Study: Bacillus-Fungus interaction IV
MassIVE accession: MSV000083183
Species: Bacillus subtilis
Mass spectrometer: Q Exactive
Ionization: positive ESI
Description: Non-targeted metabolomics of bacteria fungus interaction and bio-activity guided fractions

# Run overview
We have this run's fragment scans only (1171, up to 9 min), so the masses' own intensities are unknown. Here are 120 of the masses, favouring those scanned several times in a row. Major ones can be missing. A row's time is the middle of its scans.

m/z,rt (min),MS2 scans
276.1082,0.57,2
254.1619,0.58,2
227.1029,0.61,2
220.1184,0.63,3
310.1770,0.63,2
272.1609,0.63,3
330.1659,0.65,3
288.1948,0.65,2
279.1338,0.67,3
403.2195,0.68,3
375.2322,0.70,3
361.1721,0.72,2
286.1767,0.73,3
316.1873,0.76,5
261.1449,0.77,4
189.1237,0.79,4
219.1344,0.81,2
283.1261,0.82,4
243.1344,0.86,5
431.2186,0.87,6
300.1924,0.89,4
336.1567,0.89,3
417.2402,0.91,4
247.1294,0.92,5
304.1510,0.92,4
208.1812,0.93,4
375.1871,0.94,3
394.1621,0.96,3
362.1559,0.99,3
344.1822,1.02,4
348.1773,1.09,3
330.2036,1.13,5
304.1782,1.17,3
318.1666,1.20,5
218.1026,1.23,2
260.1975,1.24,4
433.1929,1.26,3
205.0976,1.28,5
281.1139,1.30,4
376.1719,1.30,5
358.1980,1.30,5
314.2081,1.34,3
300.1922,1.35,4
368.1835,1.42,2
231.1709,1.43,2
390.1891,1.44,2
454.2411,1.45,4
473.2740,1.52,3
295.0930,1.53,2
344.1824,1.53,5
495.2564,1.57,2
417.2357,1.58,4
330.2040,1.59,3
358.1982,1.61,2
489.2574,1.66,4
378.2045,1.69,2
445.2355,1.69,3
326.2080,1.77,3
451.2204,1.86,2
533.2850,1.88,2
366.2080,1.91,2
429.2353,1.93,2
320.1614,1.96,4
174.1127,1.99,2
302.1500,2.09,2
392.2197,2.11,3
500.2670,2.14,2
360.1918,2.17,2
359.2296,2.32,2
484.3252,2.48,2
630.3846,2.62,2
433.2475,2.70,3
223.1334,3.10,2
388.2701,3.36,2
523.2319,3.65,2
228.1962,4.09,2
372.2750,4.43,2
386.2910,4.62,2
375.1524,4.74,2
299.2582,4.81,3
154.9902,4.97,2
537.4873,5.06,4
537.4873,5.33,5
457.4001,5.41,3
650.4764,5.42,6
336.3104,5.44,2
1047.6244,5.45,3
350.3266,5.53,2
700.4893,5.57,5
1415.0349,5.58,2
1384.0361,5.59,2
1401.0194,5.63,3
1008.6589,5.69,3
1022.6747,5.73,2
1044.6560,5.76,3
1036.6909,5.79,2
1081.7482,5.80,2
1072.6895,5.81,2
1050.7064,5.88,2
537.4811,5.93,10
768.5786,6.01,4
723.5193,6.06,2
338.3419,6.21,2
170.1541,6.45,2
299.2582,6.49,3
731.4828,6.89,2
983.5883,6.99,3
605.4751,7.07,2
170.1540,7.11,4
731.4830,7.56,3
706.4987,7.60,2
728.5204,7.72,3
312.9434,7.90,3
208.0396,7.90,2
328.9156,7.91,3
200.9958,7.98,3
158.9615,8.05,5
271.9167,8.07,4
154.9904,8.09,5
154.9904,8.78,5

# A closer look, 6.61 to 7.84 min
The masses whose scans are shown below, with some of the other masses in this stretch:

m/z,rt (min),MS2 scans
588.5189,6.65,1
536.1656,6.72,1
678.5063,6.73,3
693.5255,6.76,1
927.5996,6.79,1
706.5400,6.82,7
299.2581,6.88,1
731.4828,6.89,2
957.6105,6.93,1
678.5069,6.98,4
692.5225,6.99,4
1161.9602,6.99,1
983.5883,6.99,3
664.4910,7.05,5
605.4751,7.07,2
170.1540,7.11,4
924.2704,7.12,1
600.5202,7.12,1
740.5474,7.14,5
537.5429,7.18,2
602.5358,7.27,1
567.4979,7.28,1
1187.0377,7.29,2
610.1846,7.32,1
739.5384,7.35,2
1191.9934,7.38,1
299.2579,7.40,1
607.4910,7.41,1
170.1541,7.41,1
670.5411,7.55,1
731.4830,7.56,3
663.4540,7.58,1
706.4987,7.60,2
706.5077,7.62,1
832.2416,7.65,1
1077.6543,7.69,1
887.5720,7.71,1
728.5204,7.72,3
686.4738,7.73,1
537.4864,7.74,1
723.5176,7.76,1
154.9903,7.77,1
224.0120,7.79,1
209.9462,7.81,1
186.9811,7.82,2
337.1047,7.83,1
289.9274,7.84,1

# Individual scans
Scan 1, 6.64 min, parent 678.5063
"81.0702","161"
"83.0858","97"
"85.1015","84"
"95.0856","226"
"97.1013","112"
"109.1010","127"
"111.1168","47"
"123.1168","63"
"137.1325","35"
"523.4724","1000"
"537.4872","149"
Ion formula C36H73NO8P+; adduct and structure open. Estimated probability 0.99. Class: Glycerophospholipids.
Annotated peaks: 537.4872 C34H65O4+ | 523.4724 C33H63O4+ | 123.1168 C9H15+ | 111.1168 C8H15+ | 109.1010 C8H13+ | 97.1013 C7H13+ | 95.0856 C7H11+ | 85.1015 C6H13+ | 83.0858 C6H11+ | 81.0702 C6H9+

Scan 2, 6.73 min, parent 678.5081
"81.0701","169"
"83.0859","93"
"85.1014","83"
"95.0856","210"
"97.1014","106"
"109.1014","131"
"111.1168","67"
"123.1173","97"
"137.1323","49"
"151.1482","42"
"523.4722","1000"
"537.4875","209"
Ion formula C36H73NO8P+; adduct and structure open. Estimated probability 0.99.
Annotated peaks: 537.4875 C34H65O4+ | 523.4722 C33H63O4+ | 151.1482 C11H19+ | 137.1323 C10H17+ | 123.1173 C9H15+ | 111.1168 C8H15+ | 109.1014 C8H13+ | 97.1014 C7H13+ | 95.0856 C7H11+ | 85.1014 C6H13+ | 83.0859 C6H11+ | 81.0701 C6H9+

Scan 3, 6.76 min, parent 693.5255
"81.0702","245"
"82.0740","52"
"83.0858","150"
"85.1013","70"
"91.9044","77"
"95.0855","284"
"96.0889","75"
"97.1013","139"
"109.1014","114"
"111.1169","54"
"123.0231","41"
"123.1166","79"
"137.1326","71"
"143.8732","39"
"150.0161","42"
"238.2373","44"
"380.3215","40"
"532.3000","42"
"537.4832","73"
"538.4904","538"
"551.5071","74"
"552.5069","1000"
Ion formula C37H75NO8P+; adduct and structure open. What was isolated is the M+1 isotope of that ion. Estimated probability 0.95.

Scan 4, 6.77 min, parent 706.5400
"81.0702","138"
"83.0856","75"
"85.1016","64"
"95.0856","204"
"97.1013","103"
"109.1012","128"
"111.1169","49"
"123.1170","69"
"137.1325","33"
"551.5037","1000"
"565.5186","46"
Ion formula C38H77NO8P+; adduct and structure open. Estimated probability 1.00. Class: Glycerophospholipids.
Annotated peaks: 565.5186 C36H69O4+ | 551.5037 C35H67O4+ | 123.1170 C9H15+ | 111.1169 C8H15+ | 109.1012 C8H13+ | 97.1013 C7H13+ | 95.0856 C7H11+ | 85.1016 C6H13+ | 83.0856 C6H11+ | 81.0702 C6H9+

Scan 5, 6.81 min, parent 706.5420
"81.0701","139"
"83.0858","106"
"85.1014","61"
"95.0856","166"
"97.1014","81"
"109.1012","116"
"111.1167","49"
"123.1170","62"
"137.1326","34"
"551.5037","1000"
Ion formula C38H77NO8P+; adduct and structure open. Estimated probability 1.00. Class: Glycerophospholipids.
Annotated peaks: 551.5037 C35H67O4+ | 123.1170 C9H15+ | 111.1167 C8H15+ | 109.1012 C8H13+ | 97.1014 C7H13+ | 95.0856 C7H11+ | 85.1014 C6H13+ | 83.0858 C6H11+ | 81.0701 C6H9+

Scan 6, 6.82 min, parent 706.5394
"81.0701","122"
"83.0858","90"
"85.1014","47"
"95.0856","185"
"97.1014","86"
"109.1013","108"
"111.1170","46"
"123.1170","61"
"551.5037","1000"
Ion formula C38H77NO8P+; adduct and structure open. Estimated probability 1.00. Class: Glycerophospholipids.
Annotated peaks: 551.5037 C35H67O4+ | 123.1170 C9H15+ | 111.1170 C8H15+ | 109.1013 C8H13+ | 97.1014 C7H13+ | 95.0856 C7H11+ | 85.1014 C6H13+ | 83.0858 C6H11+ | 81.0701 C6H9+

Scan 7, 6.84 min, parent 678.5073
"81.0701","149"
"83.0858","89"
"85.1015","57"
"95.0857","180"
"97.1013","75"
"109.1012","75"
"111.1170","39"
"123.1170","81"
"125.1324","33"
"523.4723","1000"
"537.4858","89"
Ion formula C36H73NO8P+; adduct and structure open. Estimated probability 0.99. Class: Glycerophospholipids.
Annotated peaks: 537.4858 C34H65O4+ | 523.4723 C33H63O4+ | 123.1170 C9H15+ | 109.1012 C8H13+ | 97.1013 C7H13+ | 95.0857 C7H11+ | 85.1015 C6H13+ | 83.0858 C6H11+ | 81.0701 C6H9+

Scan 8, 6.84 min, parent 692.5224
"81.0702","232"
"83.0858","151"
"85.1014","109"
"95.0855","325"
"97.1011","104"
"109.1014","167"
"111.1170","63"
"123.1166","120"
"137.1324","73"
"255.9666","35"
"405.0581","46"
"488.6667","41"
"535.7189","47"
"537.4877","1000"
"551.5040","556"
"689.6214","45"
PE 32:0, C37H74NO8P, [M+H]+; phosphatidylethanolamine by its class-specific fragments.
Annotated peaks: 551.5040 C35H67O4+ | 537.4877 C34H65O4+ | 137.1324 C10H17+ | 123.1166 C9H15+ | 111.1170 C8H15+ | 109.1014 C8H13+ | 97.1011 C7H13+ | 95.0855 C7H11+ | 85.1014 C6H13+ | 83.0858 C6H11+ | 81.0702 C6H9+

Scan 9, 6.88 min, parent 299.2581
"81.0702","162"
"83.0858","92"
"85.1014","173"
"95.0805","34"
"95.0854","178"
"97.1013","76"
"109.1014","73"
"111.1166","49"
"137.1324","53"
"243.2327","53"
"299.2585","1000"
Ion formula C18H35O3+; adduct and structure open. Estimated probability 1.00.
Annotated peaks: 299.2585 C18H35O3+ precursor | 243.2327 C15H31O2+ (loss of C3H4O) | 137.1324 C10H17+ | 111.1166 C8H15+ | 109.1014 C8H13+ | 97.1013 C7H13+ | 95.0854 C7H11+ | 85.1014 C6H13+ | 83.0858 C6H11+ | 81.0702 C6H9+

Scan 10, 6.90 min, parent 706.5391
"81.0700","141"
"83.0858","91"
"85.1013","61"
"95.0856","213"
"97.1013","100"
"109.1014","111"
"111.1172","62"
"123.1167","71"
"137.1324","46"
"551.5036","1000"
Ion formula C38H77NO8P+; adduct and structure open. Estimated probability 1.00.
Annotated peaks: 551.5036 C35H67O4+ | 137.1324 C10H17+ | 123.1167 C9H15+ | 111.1172 C8H15+ | 109.1014 C8H13+ | 97.1013 C7H13+ | 95.0856 C7H11+ | 85.1013 C6H13+ | 83.0858 C6H11+ | 81.0700 C6H9+

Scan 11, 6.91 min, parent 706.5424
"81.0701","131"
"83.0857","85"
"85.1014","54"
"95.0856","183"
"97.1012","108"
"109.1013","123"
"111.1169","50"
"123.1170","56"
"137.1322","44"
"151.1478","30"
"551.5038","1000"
Ion formula C38H77NO8P+; adduct and structure open. Estimated probability 1.00. Class: Glycerophospholipids.
Annotated peaks: 551.5038 C35H67O4+ | 137.1322 C10H17+ | 123.1170 C9H15+ | 111.1169 C8H15+ | 109.1013 C8H13+ | 97.1012 C7H13+ | 95.0856 C7H11+ | 85.1014 C6H13+ | 83.0857 C6H11+ | 81.0701 C6H9+

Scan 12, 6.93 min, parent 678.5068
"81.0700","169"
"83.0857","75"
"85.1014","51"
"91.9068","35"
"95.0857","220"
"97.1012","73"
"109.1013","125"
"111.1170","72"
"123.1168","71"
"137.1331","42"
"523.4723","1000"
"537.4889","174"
Ion formula C36H73NO8P+; adduct and structure open. Estimated probability 0.99.
Annotated peaks: 537.4889 C34H65O4+ | 523.4723 C33H63O4+ | 137.1331 C10H17+ | 123.1168 C9H15+ | 111.1170 C8H15+ | 109.1013 C8H13+ | 97.1012 C7H13+ | 95.0857 C7H11+ | 85.1014 C6H13+ | 83.0857 C6H11+ | 81.0700 C6H9+

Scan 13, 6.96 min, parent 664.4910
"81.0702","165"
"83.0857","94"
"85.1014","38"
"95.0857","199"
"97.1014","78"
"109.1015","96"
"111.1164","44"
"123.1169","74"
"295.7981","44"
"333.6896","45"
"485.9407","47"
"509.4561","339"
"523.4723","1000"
Lipid: PE 30:0 (C35H70NO8P, [M+H]+).
Annotated peaks: 523.4723 C33H63O4+ | 509.4561 C32H61O4+ | 123.1169 C9H15+ | 111.1164 C8H15+ | 109.1015 C8H13+ | 97.1014 C7H13+ | 95.0857 C7H11+ | 83.0857 C6H11+ | 81.0702 C6H9+

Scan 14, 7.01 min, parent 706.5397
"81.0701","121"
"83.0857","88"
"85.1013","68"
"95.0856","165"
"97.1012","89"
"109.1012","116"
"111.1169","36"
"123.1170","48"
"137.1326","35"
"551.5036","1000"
Ion formula C38H77NO8P+; adduct and structure open. Estimated probability 1.00.
Annotated peaks: 551.5036 C35H67O4+ | 123.1170 C9H15+ | 109.1012 C8H13+ | 97.1012 C7H13+ | 95.0856 C7H11+ | 85.1013 C6H13+ | 83.0857 C6H11+ | 81.0701 C6H9+

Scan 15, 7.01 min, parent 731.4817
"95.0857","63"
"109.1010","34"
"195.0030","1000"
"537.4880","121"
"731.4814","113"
Likely formula C37H73O10P ([M+Na]+, ion C37H73NaO10P+). Estimated probability 0.97.
Annotated peaks: 731.4814 C37H73NaO10P+ precursor | 195.0030 C3H9NaO6P+ | 95.0857 C7H11+

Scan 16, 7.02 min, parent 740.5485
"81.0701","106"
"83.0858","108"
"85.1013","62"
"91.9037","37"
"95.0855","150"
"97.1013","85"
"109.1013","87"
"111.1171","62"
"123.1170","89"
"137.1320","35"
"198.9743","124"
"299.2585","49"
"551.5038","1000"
PG 32:0, C38H75O10P, [M+NH4]+; phosphatidylglycerol (or its isomer BMP) by its class-specific fragments.
Annotated peaks: 551.5038 C35H67O4+ | 299.2585 C18H35O3+ | 123.1170 C9H15+ | 111.1171 C8H15+ | 109.1013 C8H13+ | 97.1013 C7H13+ | 95.0855 C7H11+ | 85.1013 C6H13+ | 83.0858 C6H11+ | 81.0701 C6H9+

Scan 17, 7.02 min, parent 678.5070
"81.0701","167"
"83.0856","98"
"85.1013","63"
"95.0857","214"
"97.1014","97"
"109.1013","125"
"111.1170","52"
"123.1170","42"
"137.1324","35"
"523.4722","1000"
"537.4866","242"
Ion formula C36H73NO8P+; adduct and structure open. Estimated probability 0.99. Class: Glycerophospholipids.
Annotated peaks: 537.4866 C34H65O4+ | 523.4722 C33H63O4+ | 123.1170 C9H15+ | 111.1170 C8H15+ | 109.1013 C8H13+ | 97.1014 C7H13+ | 95.0857 C7H11+ | 85.1013 C6H13+ | 83.0856 C6H11+ | 81.0701 C6H9+

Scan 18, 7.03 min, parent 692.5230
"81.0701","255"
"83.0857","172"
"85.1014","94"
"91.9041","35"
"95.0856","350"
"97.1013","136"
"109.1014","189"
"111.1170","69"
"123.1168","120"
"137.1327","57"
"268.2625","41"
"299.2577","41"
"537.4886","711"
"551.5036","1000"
Level 3: PE 32:0 | C37H74NO8P | [M+H]+.
Annotated peaks: 551.5036 C35H67O4+ | 537.4886 C34H65O4+ | 299.2577 C18H35O3+ | 268.2625 C17H34NO+ | 137.1327 C10H17+ | 123.1168 C9H15+ | 111.1170 C8H15+ | 109.1014 C8H13+ | 97.1013 C7H13+ | 95.0856 C7H11+ | 85.1014 C6H13+ | 83.0857 C6H11+ | 81.0701 C6H9+

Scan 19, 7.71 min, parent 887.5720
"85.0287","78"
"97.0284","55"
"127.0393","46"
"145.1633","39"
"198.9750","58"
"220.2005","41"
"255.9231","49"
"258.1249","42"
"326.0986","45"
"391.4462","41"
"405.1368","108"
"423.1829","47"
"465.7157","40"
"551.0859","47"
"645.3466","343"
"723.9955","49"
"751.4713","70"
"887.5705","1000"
Fragments with one fitting formula: 127.0393 C6H7O3+, 85.0287 C4H5O2+. No formula scored well. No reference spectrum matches.

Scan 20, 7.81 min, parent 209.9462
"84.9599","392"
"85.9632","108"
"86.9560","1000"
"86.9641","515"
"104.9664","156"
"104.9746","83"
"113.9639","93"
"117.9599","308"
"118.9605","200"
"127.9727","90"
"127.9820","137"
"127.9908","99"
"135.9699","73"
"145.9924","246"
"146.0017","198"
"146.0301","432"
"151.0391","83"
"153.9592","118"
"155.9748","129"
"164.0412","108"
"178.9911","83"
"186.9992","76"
Likely inorganic or metal-containing ion. Estimated probability 0.80.

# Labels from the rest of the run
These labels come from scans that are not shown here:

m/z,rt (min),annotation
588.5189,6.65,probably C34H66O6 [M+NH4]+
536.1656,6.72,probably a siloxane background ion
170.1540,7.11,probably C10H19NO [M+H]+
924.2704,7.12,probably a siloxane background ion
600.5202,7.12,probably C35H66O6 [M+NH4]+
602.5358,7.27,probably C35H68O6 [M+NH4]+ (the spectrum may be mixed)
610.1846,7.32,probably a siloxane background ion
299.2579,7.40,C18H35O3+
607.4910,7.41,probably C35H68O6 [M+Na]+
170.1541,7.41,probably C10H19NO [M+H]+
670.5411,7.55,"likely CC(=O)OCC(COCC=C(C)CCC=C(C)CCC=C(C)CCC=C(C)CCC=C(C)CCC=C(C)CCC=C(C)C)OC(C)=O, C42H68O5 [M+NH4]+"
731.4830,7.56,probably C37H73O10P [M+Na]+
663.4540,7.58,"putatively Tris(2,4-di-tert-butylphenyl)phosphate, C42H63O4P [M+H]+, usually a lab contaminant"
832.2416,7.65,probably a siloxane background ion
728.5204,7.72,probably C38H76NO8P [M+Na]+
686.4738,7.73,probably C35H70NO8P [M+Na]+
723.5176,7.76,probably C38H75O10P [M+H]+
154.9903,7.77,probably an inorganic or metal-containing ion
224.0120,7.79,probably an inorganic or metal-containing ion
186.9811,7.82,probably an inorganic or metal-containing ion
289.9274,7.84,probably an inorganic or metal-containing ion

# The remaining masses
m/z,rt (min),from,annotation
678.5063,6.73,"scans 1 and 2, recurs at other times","C36H73NO8P+ (perhaps background, or a peak's tail)"
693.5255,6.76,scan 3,perhaps an isotope peak of C37H75NO8P+
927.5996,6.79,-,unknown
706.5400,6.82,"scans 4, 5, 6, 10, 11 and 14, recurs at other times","C38H77NO8P+ (perhaps background, or a peak's tail)"
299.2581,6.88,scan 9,C18H35O3+
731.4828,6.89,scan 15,probably C37H73O10P [M+Na]+
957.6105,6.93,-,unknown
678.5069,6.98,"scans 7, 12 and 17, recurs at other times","C36H73NO8P+ (perhaps background, or a peak's tail)"
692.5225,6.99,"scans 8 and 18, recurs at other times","PE 32:0, C37H74NO8P [M+H]+ (perhaps background, or a peak's tail)"
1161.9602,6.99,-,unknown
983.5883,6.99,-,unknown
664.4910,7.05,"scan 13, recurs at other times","PE 30:0, C35H70NO8P [M+H]+ (perhaps background, or a peak's tail)"
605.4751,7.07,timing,probably [M+Na]+ of the molecule that gives 600.5202 (C35H66O6)
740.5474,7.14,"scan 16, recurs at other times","PG 32:0 or its isomer BMP, C38H75O10P [M+NH4]+ (perhaps background, or a peak's tail)"
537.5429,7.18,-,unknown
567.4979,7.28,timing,probably [M+H-H2O]+ of the molecule that gives 602.5358 (C35H68O6)
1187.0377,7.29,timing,probably [2M+NH4]+ of the molecule that gives 602.5358 (C35H68O6)
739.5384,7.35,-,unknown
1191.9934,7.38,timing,probably [2M+Na]+ of the molecule that gives 607.4910 (C35H68O6)
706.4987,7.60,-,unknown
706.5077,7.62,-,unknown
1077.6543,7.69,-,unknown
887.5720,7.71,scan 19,unknown
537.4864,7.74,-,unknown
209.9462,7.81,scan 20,probably an inorganic or metal-containing ion
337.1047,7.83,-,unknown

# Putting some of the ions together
- At 7.12 min, 2 masses probably come from one molecule, C35H66O6: 600.5202 [M+NH4]+ and 605.4751 [M+Na]+.
- At 7.27 min, 3 masses probably come from one molecule, C35H68O6: 602.5358 [M+NH4]+, 567.4979 [M+H-H2O]+ and 1187.0377 [2M+NH4]+.
- At 7.41 min, 2 masses probably come from one molecule, C35H68O6: 607.4910 [M+Na]+ and 1191.9934 [2M+Na]+.